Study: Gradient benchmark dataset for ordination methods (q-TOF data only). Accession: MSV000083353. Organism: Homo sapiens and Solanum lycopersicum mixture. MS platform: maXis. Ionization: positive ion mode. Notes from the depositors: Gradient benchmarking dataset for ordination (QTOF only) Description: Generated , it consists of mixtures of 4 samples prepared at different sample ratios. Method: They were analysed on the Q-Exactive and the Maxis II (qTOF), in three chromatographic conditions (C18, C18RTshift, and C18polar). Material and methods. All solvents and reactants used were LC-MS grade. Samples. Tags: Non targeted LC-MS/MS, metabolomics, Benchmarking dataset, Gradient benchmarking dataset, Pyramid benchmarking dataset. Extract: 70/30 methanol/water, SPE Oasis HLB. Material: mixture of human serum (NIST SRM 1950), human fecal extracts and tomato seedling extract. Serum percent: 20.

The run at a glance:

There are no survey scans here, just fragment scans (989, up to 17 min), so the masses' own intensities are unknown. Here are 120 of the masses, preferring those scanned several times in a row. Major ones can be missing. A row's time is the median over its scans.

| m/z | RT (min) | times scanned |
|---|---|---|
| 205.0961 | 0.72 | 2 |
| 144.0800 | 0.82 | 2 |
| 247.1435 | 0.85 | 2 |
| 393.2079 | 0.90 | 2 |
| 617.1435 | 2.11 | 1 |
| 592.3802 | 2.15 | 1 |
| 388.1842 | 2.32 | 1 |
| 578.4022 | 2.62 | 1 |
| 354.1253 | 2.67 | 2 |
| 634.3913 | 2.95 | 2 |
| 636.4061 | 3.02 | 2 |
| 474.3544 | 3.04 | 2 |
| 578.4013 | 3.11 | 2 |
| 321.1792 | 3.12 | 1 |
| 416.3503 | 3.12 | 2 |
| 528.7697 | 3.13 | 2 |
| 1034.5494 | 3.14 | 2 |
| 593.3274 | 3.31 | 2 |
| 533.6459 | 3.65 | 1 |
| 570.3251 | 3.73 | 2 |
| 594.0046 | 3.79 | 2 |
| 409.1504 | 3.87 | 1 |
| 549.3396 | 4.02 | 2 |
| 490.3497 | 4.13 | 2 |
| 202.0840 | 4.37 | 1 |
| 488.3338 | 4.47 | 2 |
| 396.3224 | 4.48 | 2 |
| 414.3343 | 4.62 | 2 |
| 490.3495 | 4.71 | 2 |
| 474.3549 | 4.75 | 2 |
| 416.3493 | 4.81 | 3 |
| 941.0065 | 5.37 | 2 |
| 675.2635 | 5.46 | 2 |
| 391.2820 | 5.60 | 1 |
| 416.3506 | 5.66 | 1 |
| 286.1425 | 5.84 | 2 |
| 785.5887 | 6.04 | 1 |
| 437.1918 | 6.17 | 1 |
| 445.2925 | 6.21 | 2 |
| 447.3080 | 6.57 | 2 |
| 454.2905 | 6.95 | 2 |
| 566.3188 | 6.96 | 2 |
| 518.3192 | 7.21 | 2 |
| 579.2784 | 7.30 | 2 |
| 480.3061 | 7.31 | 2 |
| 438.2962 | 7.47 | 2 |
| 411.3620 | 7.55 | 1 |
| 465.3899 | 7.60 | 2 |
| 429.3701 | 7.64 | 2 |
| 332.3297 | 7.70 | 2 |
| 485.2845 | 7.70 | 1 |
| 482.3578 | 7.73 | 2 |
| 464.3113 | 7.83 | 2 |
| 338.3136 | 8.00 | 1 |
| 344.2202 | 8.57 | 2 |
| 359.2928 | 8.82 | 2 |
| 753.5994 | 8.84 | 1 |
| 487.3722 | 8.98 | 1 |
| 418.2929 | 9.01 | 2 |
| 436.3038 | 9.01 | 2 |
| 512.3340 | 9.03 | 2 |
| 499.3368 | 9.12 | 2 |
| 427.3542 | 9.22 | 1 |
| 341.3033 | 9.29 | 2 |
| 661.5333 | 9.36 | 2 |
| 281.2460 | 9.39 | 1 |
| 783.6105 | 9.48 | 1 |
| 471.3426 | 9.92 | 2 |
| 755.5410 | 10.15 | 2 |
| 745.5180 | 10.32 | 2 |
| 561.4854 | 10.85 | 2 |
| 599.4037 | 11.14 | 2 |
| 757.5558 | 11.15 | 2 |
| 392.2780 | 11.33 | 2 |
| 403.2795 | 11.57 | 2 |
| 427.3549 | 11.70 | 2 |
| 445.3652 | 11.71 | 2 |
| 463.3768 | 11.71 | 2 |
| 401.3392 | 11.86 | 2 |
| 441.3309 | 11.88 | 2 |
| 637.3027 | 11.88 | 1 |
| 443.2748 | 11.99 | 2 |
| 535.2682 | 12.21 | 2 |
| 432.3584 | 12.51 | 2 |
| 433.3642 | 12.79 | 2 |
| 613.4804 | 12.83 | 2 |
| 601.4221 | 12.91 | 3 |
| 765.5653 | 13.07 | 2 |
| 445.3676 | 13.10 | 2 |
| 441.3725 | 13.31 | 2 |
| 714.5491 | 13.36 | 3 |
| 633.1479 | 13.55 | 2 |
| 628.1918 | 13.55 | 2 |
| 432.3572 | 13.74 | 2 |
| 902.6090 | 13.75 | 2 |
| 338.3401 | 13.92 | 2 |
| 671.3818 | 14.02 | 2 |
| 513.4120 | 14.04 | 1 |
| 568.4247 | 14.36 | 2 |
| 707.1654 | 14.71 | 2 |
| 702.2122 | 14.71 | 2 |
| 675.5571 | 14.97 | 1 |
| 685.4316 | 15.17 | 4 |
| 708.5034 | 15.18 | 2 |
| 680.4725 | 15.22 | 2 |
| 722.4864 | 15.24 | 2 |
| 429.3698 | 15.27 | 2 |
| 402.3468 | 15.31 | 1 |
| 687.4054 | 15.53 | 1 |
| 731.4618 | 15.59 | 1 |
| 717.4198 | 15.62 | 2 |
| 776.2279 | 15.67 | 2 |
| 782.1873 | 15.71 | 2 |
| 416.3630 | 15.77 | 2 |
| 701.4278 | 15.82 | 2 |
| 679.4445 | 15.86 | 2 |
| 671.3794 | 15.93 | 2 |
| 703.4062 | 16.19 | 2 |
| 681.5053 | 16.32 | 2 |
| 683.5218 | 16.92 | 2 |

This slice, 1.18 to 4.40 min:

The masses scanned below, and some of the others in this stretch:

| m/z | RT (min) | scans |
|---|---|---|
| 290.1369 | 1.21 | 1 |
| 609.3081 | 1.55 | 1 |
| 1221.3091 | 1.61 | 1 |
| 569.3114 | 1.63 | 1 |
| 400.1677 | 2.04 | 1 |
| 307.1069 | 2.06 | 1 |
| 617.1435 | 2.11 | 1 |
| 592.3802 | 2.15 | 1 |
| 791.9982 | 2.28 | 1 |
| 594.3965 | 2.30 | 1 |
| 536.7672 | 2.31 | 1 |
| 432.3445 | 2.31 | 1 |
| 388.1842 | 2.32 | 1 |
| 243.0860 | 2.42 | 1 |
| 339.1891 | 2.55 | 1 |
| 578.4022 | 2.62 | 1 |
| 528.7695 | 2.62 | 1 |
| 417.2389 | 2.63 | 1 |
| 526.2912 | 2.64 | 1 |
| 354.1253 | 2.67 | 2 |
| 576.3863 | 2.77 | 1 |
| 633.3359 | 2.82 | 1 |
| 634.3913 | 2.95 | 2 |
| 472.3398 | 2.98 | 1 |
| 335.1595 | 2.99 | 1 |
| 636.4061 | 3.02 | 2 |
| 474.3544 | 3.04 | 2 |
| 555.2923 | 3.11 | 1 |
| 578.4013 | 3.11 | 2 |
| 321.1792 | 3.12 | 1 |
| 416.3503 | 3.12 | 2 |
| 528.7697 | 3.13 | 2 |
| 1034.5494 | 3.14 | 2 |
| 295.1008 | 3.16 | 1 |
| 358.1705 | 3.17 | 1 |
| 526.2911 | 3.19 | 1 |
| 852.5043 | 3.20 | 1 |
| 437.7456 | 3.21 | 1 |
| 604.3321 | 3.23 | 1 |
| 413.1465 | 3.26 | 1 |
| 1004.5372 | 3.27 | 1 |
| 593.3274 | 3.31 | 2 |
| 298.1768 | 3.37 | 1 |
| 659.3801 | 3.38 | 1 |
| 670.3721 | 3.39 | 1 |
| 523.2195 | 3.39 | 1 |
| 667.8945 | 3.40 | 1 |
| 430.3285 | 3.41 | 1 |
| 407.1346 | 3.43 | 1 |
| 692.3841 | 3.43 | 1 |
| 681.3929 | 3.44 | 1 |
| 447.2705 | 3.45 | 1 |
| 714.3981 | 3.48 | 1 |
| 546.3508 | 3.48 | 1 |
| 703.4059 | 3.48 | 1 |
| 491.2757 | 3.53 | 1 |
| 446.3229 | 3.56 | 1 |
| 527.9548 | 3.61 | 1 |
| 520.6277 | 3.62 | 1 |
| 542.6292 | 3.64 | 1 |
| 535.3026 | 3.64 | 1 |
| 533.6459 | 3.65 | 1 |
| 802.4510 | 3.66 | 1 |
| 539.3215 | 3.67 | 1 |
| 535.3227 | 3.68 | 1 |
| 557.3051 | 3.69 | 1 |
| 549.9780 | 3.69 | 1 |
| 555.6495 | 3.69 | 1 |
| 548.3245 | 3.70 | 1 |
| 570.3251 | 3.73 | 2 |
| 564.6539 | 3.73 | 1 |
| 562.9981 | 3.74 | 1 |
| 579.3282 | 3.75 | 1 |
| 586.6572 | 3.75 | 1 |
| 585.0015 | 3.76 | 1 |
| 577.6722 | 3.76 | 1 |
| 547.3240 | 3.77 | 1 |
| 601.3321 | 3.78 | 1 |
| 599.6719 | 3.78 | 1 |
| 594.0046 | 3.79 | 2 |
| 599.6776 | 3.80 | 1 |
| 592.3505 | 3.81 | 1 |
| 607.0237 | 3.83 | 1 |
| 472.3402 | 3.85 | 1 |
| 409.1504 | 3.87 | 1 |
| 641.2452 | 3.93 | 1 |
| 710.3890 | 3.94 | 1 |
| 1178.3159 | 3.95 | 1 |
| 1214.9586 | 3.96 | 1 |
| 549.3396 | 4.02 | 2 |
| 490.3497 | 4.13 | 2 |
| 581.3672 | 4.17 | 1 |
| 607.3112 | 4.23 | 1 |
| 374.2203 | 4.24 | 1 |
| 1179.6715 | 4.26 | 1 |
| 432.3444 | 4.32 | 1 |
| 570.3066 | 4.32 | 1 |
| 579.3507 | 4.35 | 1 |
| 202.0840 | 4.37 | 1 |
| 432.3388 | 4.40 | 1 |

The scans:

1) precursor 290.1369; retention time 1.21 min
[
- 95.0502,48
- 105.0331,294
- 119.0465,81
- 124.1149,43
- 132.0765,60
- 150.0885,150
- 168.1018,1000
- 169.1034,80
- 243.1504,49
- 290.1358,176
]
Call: Best ion formula, uncertain: C16H20NO4+. This spectrum alone may not be enough to confirm it. Estimated probability 0.66.
Ranked candidates for C16H19NO4 [M+H]+: Benzoylecgonine, CN1C2CCC1C(C(=O)O)C(OC(=O)c1ccccc1)C2: 0.15 | Norcocaine, COC(=O)C1C2CCC(CC1OC(=O)c1ccccc1)N2: 0.05 | other: 0.80
Annotated peaks: 105.0331 = C7H5O+ | 168.1018 = C9H14NO2+ | 290.1358 = C16H20NO4+ (precursor)

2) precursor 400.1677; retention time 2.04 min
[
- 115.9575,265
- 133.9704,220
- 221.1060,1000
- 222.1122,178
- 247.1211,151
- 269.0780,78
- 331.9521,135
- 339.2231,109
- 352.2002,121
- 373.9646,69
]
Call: [M+H]+ of C21H25N3O3S, probably Quetiapine Sulfoxide, [O-][S+]1c2ccccc2N=C(N2CCN(CCOCCO)CC2)c2ccccc21. A better scan would help confirm this. Estimated probability 0.77.
Ranked candidates for C21H25N3O3S [M+H]+: Quetiapine Sulfoxide, [O-][S+]1c2ccccc2N=C(N2CCN(CCOCCO)CC2)c2ccccc21: 0.77 | [O-][N+]1(CCOCCO)CCN(C2=Nc3ccccc3Sc3ccccc32)CC1: 0.03 | other: 0.20
Annotated peaks: 221.1060 = C15H13N2+ | 247.1211 = C17H15N2+ | 352.2002 = C21H26N3O2+

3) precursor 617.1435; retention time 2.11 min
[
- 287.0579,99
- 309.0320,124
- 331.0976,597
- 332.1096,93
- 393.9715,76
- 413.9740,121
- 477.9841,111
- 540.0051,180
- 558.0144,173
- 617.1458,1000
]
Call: [M+Na]+ of C27H30O15; a weak lead is kaempferol-3-O-rutinoside, CC1OC(OCC2OC(Oc3c(-c4ccc(O)cc4)oc4cc(O)cc(O)c4c3=O)C(O)C(O)C2O)C(O)C(O)C1O or something close to it. Estimated probability 0.57.
Annotated peaks: 331.0976 = C12H20NaO9+ | 332.1096 = C14H20O9+• | 617.1458 = C27H30NaO15+ (precursor)

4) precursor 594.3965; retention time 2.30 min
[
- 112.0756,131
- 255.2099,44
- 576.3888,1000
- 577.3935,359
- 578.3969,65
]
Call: Best ion formula, uncertain: C33H56NO8+. Estimated probability 0.77. Likely class: Steroids and steroid derivatives.
Annotated peaks: 112.0756 = C6H10NO+ | 255.2099 = C19H27+ | 576.3888 = C33H54NO7+

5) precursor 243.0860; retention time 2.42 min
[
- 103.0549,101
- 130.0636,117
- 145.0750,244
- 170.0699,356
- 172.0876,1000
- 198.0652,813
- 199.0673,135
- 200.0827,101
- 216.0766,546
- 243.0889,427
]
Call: [M+H]+, C12H10N4O2, Cc1cc2nc3[nH]c(=O)[nH]c(=O)c3nc2cc1C, lumichrome [level 2].
Annotated peaks: 103.0549 = C8H7+ | 145.0750 = C9H9N2+ | 170.0699 = C10H8N3+ | 198.0652 = C11H8N3O+ | 216.0766 = C11H10N3O2+ | 243.0889 = C12H11N4O2+ (precursor)

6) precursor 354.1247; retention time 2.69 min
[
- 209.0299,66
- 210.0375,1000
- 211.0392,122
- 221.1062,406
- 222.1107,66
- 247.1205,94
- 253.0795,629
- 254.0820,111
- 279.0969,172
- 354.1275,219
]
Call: Likely formula C19H19N3O2S ([M+H]+, ion C19H20N3O2S+). Estimated probability 1.00. Likely class: Benzothiazepines.
Ranked candidates for C19H19N3O2S [M+H]+: O=C(O)CN1CCN(C2=Nc3ccccc3Sc3ccccc32)CC1 (in silico): 0.21 | other: 0.79
Annotated peaks: 210.0375 = C13H8NS+ | 221.1062 = C15H13N2+ | 253.0795 = C15H13N2S+ | 354.1275 = C19H20N3O2S+ (precursor)

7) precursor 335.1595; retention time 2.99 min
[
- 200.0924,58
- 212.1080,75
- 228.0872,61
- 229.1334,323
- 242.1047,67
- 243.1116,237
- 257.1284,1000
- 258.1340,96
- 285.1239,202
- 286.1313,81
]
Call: Likely formula C17H22N2O5 ([M+H]+, ion C17H23N2O5+). Estimated probability 0.93.
Annotated peaks: 229.1334 = C14H17N2O+ | 243.1116 = C14H15N2O2+ | 257.1284 = C15H17N2O2+

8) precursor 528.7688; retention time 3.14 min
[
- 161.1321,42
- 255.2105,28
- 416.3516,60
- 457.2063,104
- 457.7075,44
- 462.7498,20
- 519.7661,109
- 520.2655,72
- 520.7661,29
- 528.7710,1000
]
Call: Fragments with one fitting formula: 161.1321 C12H17+.

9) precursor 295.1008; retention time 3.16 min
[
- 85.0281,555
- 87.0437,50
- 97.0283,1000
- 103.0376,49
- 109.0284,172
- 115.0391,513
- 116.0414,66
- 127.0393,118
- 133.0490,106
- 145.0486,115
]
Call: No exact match. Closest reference: Trehalose, OCC1OC(OC2OC(CO)C(O)C(O)C2O)C(O)C(O)C1O ([M+H-H2O]+ 325.1129), shifted by -30.0106 (-CH2O). That gives C11H19O9+. The scaffold is a hypothesis.
Annotated peaks: 85.0281 = C4H5O2+ | 97.0283 = C5H5O2+ | 109.0284 = C6H5O2+ | 115.0391 = C5H7O3+ | 127.0393 = C6H7O3+ | 133.0490 = C5H9O4+ | 145.0486 = C6H9O4+

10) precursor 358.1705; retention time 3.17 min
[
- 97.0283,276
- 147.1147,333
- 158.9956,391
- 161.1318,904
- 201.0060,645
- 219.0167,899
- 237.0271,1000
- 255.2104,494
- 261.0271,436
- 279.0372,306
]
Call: Likely calcium adduct ion: CaC10H30N4O7+. Estimated probability 0.55.

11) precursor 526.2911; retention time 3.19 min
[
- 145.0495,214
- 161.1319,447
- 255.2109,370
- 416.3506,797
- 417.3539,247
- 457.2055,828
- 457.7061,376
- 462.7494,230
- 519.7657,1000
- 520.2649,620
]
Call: Fragments with one fitting formula: 161.1319 C12H17+.

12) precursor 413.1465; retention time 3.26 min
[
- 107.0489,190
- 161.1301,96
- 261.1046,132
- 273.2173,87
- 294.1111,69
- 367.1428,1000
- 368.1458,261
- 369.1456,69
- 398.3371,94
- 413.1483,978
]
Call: Mass differences fit CH2O2 to 367.1428. Fragments with one fitting formula: 107.0489 C7H7O+.

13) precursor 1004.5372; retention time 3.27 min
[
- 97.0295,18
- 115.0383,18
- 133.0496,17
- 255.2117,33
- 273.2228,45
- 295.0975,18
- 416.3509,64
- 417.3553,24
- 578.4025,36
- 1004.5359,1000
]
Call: Likely formula C49H81NO20 ([M+H]+, ion C49H82NO20+). Estimated probability 0.90.
Annotated peaks: 115.0383 = C5H7O3+ | 133.0496 = C5H9O4+ | 295.0975 = C21H13NO+• | 416.3509 = C27H46NO2+ | 578.4025 = C33H56NO7+ | 1004.5359 = C49H82NO20+ (precursor)

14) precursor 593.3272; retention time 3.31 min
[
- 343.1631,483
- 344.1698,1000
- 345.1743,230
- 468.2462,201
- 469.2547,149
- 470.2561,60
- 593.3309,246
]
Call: Likely formula C33H44N4O6 ([M+H]+, ion C33H45N4O6+).

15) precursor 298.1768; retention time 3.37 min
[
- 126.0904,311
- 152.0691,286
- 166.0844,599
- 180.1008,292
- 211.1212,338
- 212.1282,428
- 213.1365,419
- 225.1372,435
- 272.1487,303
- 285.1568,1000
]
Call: Unassigned.

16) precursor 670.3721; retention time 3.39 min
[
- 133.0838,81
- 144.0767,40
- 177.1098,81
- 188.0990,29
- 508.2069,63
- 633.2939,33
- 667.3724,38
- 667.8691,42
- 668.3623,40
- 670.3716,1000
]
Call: Best ion formula, uncertain: C32H57NNaO12+. This ion alone may not settle the call.

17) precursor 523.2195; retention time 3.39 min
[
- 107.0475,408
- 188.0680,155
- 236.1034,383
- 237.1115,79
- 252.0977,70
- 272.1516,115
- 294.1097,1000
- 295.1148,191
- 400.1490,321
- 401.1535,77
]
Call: Ranked ion formulas (unconfirmed): C24H35N4O7S+, score 0.30.

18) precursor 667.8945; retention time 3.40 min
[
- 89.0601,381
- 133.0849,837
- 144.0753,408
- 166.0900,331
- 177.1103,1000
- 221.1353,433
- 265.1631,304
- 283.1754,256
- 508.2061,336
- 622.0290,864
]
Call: Fragments with one fitting formula: 89.0601 C4H9O2+. Possible markers: 89.0601 (polyethylene glycol unit).

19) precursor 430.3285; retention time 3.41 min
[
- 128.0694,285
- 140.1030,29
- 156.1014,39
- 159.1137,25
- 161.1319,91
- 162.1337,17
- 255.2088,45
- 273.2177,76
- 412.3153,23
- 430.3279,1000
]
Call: Best ion formula, uncertain: C27H44NO3+. A better scan would help confirm this. Estimated probability 0.89.
Annotated peaks: 128.0694 = C6H10NO2+ | 156.1014 = C8H14NO2+ | 161.1319 = C12H17+ | 255.2088 = C19H27+ | 430.3279 = C27H44NO3+ (precursor)

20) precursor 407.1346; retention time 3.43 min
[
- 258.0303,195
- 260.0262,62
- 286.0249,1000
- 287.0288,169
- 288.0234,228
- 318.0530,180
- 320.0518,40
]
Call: C20H23ClN2O5, seen as [M+H]+; assigned to Amlodipine metabolite M9, CCOC(=O)c1c(COCCN)nc(C)c(C(=O)OC)c1-c1ccccc1Cl. Much of the strong signal is not assigned to this ion.

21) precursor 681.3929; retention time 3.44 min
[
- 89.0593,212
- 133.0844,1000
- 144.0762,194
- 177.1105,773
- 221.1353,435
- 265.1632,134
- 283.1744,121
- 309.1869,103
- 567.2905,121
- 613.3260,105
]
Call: Fragments with one fitting formula: 144.0762 C5H10N3O2+, 89.0593 C4H9O2+. Possible markers: 89.0593 (polyethylene glycol unit).

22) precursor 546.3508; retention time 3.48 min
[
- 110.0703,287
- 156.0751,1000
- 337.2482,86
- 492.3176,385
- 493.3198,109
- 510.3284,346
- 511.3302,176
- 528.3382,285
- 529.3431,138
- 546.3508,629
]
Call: Composition C30H48N3O6+; not identified further. A better scan would help confirm this.

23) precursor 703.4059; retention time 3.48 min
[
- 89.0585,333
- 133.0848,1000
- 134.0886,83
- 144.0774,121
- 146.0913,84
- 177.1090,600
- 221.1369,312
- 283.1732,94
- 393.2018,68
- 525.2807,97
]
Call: Fragments with one fitting formula: 146.0913 C5H12N3O2+.

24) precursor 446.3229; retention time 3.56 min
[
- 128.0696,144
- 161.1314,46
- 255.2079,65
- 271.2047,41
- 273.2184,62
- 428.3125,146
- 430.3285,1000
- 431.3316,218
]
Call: Composition C27H44NO4+; not identified further.

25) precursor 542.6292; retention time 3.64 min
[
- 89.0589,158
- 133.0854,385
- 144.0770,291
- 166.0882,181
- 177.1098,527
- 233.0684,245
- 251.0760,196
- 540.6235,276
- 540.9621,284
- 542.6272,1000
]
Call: Fragments with one fitting formula: 133.0854 C6H13O3+, 89.0589 C4H9O2+. Possible markers: 133.0854 (polyethylene glycol unit), 89.0589 (polyethylene glycol unit).

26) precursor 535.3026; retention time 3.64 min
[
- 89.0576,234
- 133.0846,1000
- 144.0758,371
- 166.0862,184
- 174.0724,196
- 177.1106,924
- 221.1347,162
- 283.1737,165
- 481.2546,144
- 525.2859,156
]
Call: Fragments with one fitting formula: 166.0862 C9H12NO2+, 144.0758 C5H10N3O2+.

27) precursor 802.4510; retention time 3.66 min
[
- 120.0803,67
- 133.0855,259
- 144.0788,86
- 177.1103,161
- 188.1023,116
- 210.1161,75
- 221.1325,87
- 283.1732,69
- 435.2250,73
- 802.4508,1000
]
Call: Fragments with one fitting formula: 133.0855 C6H13O3+, 120.0803 C8H10N+. Possible markers: 133.0855 (polyethylene glycol unit), 120.0803 (phenylalanine immonium).

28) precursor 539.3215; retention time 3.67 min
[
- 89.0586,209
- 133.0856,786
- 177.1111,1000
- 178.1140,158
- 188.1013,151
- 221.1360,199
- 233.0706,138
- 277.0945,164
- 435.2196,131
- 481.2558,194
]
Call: Fragments with one fitting formula: 133.0856 C6H13O3+. Possible markers: 133.0856 (polyethylene glycol unit).

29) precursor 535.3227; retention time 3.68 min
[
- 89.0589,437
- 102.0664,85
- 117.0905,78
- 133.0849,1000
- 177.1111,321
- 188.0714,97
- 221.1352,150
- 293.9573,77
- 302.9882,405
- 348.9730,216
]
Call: Fragments with one fitting formula: 117.0905 C6H13O2+, 89.0589 C4H9O2+. Possible markers: 89.0589 (polyethylene glycol unit).

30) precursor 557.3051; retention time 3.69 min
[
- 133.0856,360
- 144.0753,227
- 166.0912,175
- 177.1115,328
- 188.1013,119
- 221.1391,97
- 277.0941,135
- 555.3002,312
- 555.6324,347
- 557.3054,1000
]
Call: [M+Na]+ of C30H46O8; a weak lead is Neriifolin, COC1C(O)C(C)OC(OC2CCC3(C)C(CCC4C3CCC3(C)C(C5=CC(=O)OC5)CCC43O)C2)C1O or something close to it.

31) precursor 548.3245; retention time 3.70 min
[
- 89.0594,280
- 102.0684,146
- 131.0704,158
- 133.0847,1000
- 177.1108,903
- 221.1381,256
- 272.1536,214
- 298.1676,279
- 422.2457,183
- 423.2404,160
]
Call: Best ion formula, uncertain: C23H50NO13+. Estimated probability 0.58.
Ranked candidates for C23H46O13 [M+NH4]+: O=C(O)CCOCCOCCOCCOCCOCCOCCOCCOCCOCCOCCO: 0.21 | COC(=O)COCCOCCOCCOCCOCCOCCOCCOCCOCCOCCO: 0.09 | other: 0.70
Annotated peaks: 89.0594 = C4H9O2+ | 131.0704 = C6H11O3+ | 133.0847 = C6H13O3+ | 177.1108 = C8H17O4+ | 221.1381 = C10H21O5+

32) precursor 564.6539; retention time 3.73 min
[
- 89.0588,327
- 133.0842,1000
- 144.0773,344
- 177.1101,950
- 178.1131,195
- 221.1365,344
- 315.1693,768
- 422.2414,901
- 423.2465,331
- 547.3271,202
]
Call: Fragments with one fitting formula: 89.0588 C4H9O2+. Possible markers: 89.0588 (polyethylene glycol unit).

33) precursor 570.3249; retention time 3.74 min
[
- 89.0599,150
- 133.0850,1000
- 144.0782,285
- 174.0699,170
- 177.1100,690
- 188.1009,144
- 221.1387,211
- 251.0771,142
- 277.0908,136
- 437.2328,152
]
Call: Fragments with one fitting formula: 89.0599 C4H9O2+.

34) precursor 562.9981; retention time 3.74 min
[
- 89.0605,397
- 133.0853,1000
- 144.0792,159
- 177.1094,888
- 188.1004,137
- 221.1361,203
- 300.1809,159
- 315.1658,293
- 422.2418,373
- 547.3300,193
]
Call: No annotation.

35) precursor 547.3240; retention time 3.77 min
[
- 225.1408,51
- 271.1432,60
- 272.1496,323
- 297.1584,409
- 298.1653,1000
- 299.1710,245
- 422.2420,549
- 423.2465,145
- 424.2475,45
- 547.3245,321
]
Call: Best ion formula, uncertain: C32H43N4O4+. A better scan would help confirm this. Estimated probability 0.69.
Annotated peaks: 271.1432 = C16H19N2O2+ | 297.1584 = C18H21N2O2+ | 298.1653 = C18H22N2O2+• | 422.2420 = C25H32N3O3+ | 547.3245 = C32H43N4O4+ (precursor)

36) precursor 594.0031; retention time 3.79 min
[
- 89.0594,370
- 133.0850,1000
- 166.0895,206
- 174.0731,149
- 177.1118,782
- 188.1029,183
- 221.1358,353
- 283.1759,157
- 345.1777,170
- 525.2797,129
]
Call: Fragments with one fitting formula: 89.0594 C4H9O2+. Possible markers: 89.0594 (polyethylene glycol unit).

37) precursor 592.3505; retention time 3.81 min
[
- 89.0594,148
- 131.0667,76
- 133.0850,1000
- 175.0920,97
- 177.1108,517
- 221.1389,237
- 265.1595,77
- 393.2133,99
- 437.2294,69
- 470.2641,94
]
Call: Fragments with one fitting formula: 89.0594 C4H9O2+.

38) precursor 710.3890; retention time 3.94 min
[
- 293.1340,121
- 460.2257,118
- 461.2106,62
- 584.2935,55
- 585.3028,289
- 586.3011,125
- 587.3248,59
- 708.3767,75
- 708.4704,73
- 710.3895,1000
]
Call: Formula only (level 4): C39H48FN9O3, [M+H]+.
Annotated peaks: 584.2935 = C36H35FN7+ | 586.3011 = C31H37FN9O2+ | 710.3895 = C39H49FN9O3+ (precursor)

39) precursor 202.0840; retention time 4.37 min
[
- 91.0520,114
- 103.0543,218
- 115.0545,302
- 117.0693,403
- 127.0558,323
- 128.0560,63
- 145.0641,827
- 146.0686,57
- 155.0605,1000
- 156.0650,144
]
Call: Composition C12H12NO2+; not identified further. Estimated probability 1.00. Likely class: Naphthalenes.
Annotated peaks: 103.0543 = C8H7+ | 115.0545 = C9H7+ | 117.0693 = C9H9+ | 145.0641 = C10H9O+

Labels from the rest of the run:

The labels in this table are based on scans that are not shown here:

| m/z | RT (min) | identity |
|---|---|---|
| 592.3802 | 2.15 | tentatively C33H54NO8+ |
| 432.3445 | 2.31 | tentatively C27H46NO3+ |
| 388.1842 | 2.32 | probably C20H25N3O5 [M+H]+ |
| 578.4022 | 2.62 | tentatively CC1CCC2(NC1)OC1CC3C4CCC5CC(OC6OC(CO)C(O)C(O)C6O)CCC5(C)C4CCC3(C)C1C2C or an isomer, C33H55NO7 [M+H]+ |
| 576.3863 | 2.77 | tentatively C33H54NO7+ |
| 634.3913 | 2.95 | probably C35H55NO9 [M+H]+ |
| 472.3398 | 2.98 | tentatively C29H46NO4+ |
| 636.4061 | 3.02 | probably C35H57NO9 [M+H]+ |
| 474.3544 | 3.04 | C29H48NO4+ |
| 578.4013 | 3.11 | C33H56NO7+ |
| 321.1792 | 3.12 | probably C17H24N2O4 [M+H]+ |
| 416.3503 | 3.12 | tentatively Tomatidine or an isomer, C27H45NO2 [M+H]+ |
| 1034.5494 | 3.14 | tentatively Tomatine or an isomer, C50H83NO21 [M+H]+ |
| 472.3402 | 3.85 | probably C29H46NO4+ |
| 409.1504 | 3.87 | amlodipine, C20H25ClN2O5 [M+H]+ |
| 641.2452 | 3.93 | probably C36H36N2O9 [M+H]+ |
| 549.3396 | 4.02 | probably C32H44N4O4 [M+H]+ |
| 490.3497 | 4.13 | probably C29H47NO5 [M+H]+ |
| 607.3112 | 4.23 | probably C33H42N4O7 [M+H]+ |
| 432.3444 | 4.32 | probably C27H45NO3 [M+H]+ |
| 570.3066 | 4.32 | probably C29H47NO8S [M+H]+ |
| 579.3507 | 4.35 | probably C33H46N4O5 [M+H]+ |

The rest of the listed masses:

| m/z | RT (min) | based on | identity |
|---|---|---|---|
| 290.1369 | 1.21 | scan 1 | tentatively C16H20NO4+ |
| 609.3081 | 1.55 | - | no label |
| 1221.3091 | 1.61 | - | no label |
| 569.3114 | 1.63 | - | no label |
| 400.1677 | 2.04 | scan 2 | likely Quetiapine Sulfoxide, C21H25N3O3S [M+H]+ |
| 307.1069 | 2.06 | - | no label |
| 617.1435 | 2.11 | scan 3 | tentatively kaempferol-3-O-rutinoside or an isomer, C27H30O15 [M+Na]+ |
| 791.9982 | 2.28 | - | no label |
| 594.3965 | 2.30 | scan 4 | tentatively C33H56NO8+ |
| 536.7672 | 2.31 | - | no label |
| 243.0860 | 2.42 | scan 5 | putatively lumichrome, C12H10N4O2 [M+H]+ |
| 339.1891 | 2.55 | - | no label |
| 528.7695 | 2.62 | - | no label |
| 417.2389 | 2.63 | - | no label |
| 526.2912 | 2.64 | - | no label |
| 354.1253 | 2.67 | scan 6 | probably C19H19N3O2S [M+H]+ |
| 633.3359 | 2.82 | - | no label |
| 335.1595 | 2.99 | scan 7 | probably C17H22N2O5 [M+H]+ |
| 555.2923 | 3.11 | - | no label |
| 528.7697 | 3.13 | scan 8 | no label |
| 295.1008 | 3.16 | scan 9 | C11H19O9+ |
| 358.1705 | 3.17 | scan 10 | probably a calcium adduct ion |
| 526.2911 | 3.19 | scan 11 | no label |
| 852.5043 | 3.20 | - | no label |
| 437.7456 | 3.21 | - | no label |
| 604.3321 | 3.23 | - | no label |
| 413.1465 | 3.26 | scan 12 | no label |
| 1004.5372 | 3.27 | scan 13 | probably C49H81NO20 [M+H]+ |
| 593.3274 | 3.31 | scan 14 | probably C33H44N4O6 [M+H]+ |
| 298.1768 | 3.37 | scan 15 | no label |
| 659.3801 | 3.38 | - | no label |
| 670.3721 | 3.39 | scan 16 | tentatively C32H57NNaO12+, in a PEG-type series, so probably a contaminant |
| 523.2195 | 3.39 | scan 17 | no label |
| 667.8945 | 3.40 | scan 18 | no label |
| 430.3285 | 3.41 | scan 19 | tentatively C27H44NO3+ |
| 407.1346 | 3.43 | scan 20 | likely Amlodipine metabolite M9, C20H23ClN2O5 [M+H]+ (the spectrum may be mixed) |
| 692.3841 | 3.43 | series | likely a PEG-type polymer or detergent, one of a series 44.026 Da apart in neutral mass |
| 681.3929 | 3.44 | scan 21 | no label |
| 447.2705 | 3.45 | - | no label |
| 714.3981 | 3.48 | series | likely a PEG-type polymer or detergent, one of a series 44.026 Da apart in neutral mass |
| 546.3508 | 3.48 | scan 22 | probably C30H48N3O6+ |
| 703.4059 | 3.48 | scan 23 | no label |
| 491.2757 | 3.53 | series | likely a PEG-type polymer or detergent, one of a series 44.026 Da apart in neutral mass |
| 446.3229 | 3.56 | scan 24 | probably C27H44NO4+ |
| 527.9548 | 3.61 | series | likely a PEG-type polymer or detergent, one of a series 44.026 Da apart in neutral mass |
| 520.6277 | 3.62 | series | likely a PEG-type polymer or detergent, one of a series 44.026 Da apart in neutral mass |
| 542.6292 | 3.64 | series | likely a PEG-type polymer or detergent, one of a series 44.026 Da apart in neutral mass |
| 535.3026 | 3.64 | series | likely a PEG-type polymer or detergent, one of a series 44.026 Da apart in neutral mass |
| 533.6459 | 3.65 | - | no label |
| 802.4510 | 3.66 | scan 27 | no label |
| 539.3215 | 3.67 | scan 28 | no label |
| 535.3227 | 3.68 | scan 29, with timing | probably [M+H]+ of the molecule that gives 557.3051 (tentatively Neriifolin or an isomer), though it lies in a PEG-type series |
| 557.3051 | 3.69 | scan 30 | tentatively Neriifolin or an isomer, C30H46O8 [M+Na]+, though it lies in a PEG-type series |
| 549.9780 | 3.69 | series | likely a PEG-type polymer or detergent, one of a series 44.026 Da apart in neutral mass |
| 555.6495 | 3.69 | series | likely a PEG-type polymer or detergent, one of a series 44.026 Da apart in neutral mass |
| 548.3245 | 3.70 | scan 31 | tentatively C23H50NO13+ |
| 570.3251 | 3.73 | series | likely a PEG-type polymer or detergent, one of a series 44.026 Da apart in neutral mass |
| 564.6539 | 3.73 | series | likely a PEG-type polymer or detergent, one of a series 44.026 Da apart in neutral mass |
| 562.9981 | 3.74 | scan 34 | no label |
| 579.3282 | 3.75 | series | likely a PEG-type polymer or detergent, one of a series 44.026 Da apart in neutral mass |
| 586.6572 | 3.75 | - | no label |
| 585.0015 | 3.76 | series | likely a PEG-type polymer or detergent, one of a series 44.026 Da apart in neutral mass |
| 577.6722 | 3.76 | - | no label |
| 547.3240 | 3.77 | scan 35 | tentatively C32H43N4O4+ |
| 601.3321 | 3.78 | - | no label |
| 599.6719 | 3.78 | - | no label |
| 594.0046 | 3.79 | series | likely a PEG-type polymer or detergent, one of a series 44.026 Da apart in neutral mass |
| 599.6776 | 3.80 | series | likely a PEG-type polymer or detergent, one of a series 44.026 Da apart in neutral mass |
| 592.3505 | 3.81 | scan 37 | no label |
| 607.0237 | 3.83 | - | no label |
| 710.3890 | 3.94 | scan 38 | probably C39H48FN9O3 [M+H]+ |
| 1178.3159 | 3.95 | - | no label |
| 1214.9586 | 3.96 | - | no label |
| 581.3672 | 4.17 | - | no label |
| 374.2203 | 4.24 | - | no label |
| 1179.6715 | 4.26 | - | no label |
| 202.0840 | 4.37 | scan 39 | C12H12NO2+ |
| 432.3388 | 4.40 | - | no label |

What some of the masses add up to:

- At 3.69 min, 2 masses probably come from one molecule, tentatively Neriifolin or an isomer (C30H46O8), though it lies in a PEG-type series: 557.3051 [M+Na]+ and 535.3227 [M+H]+.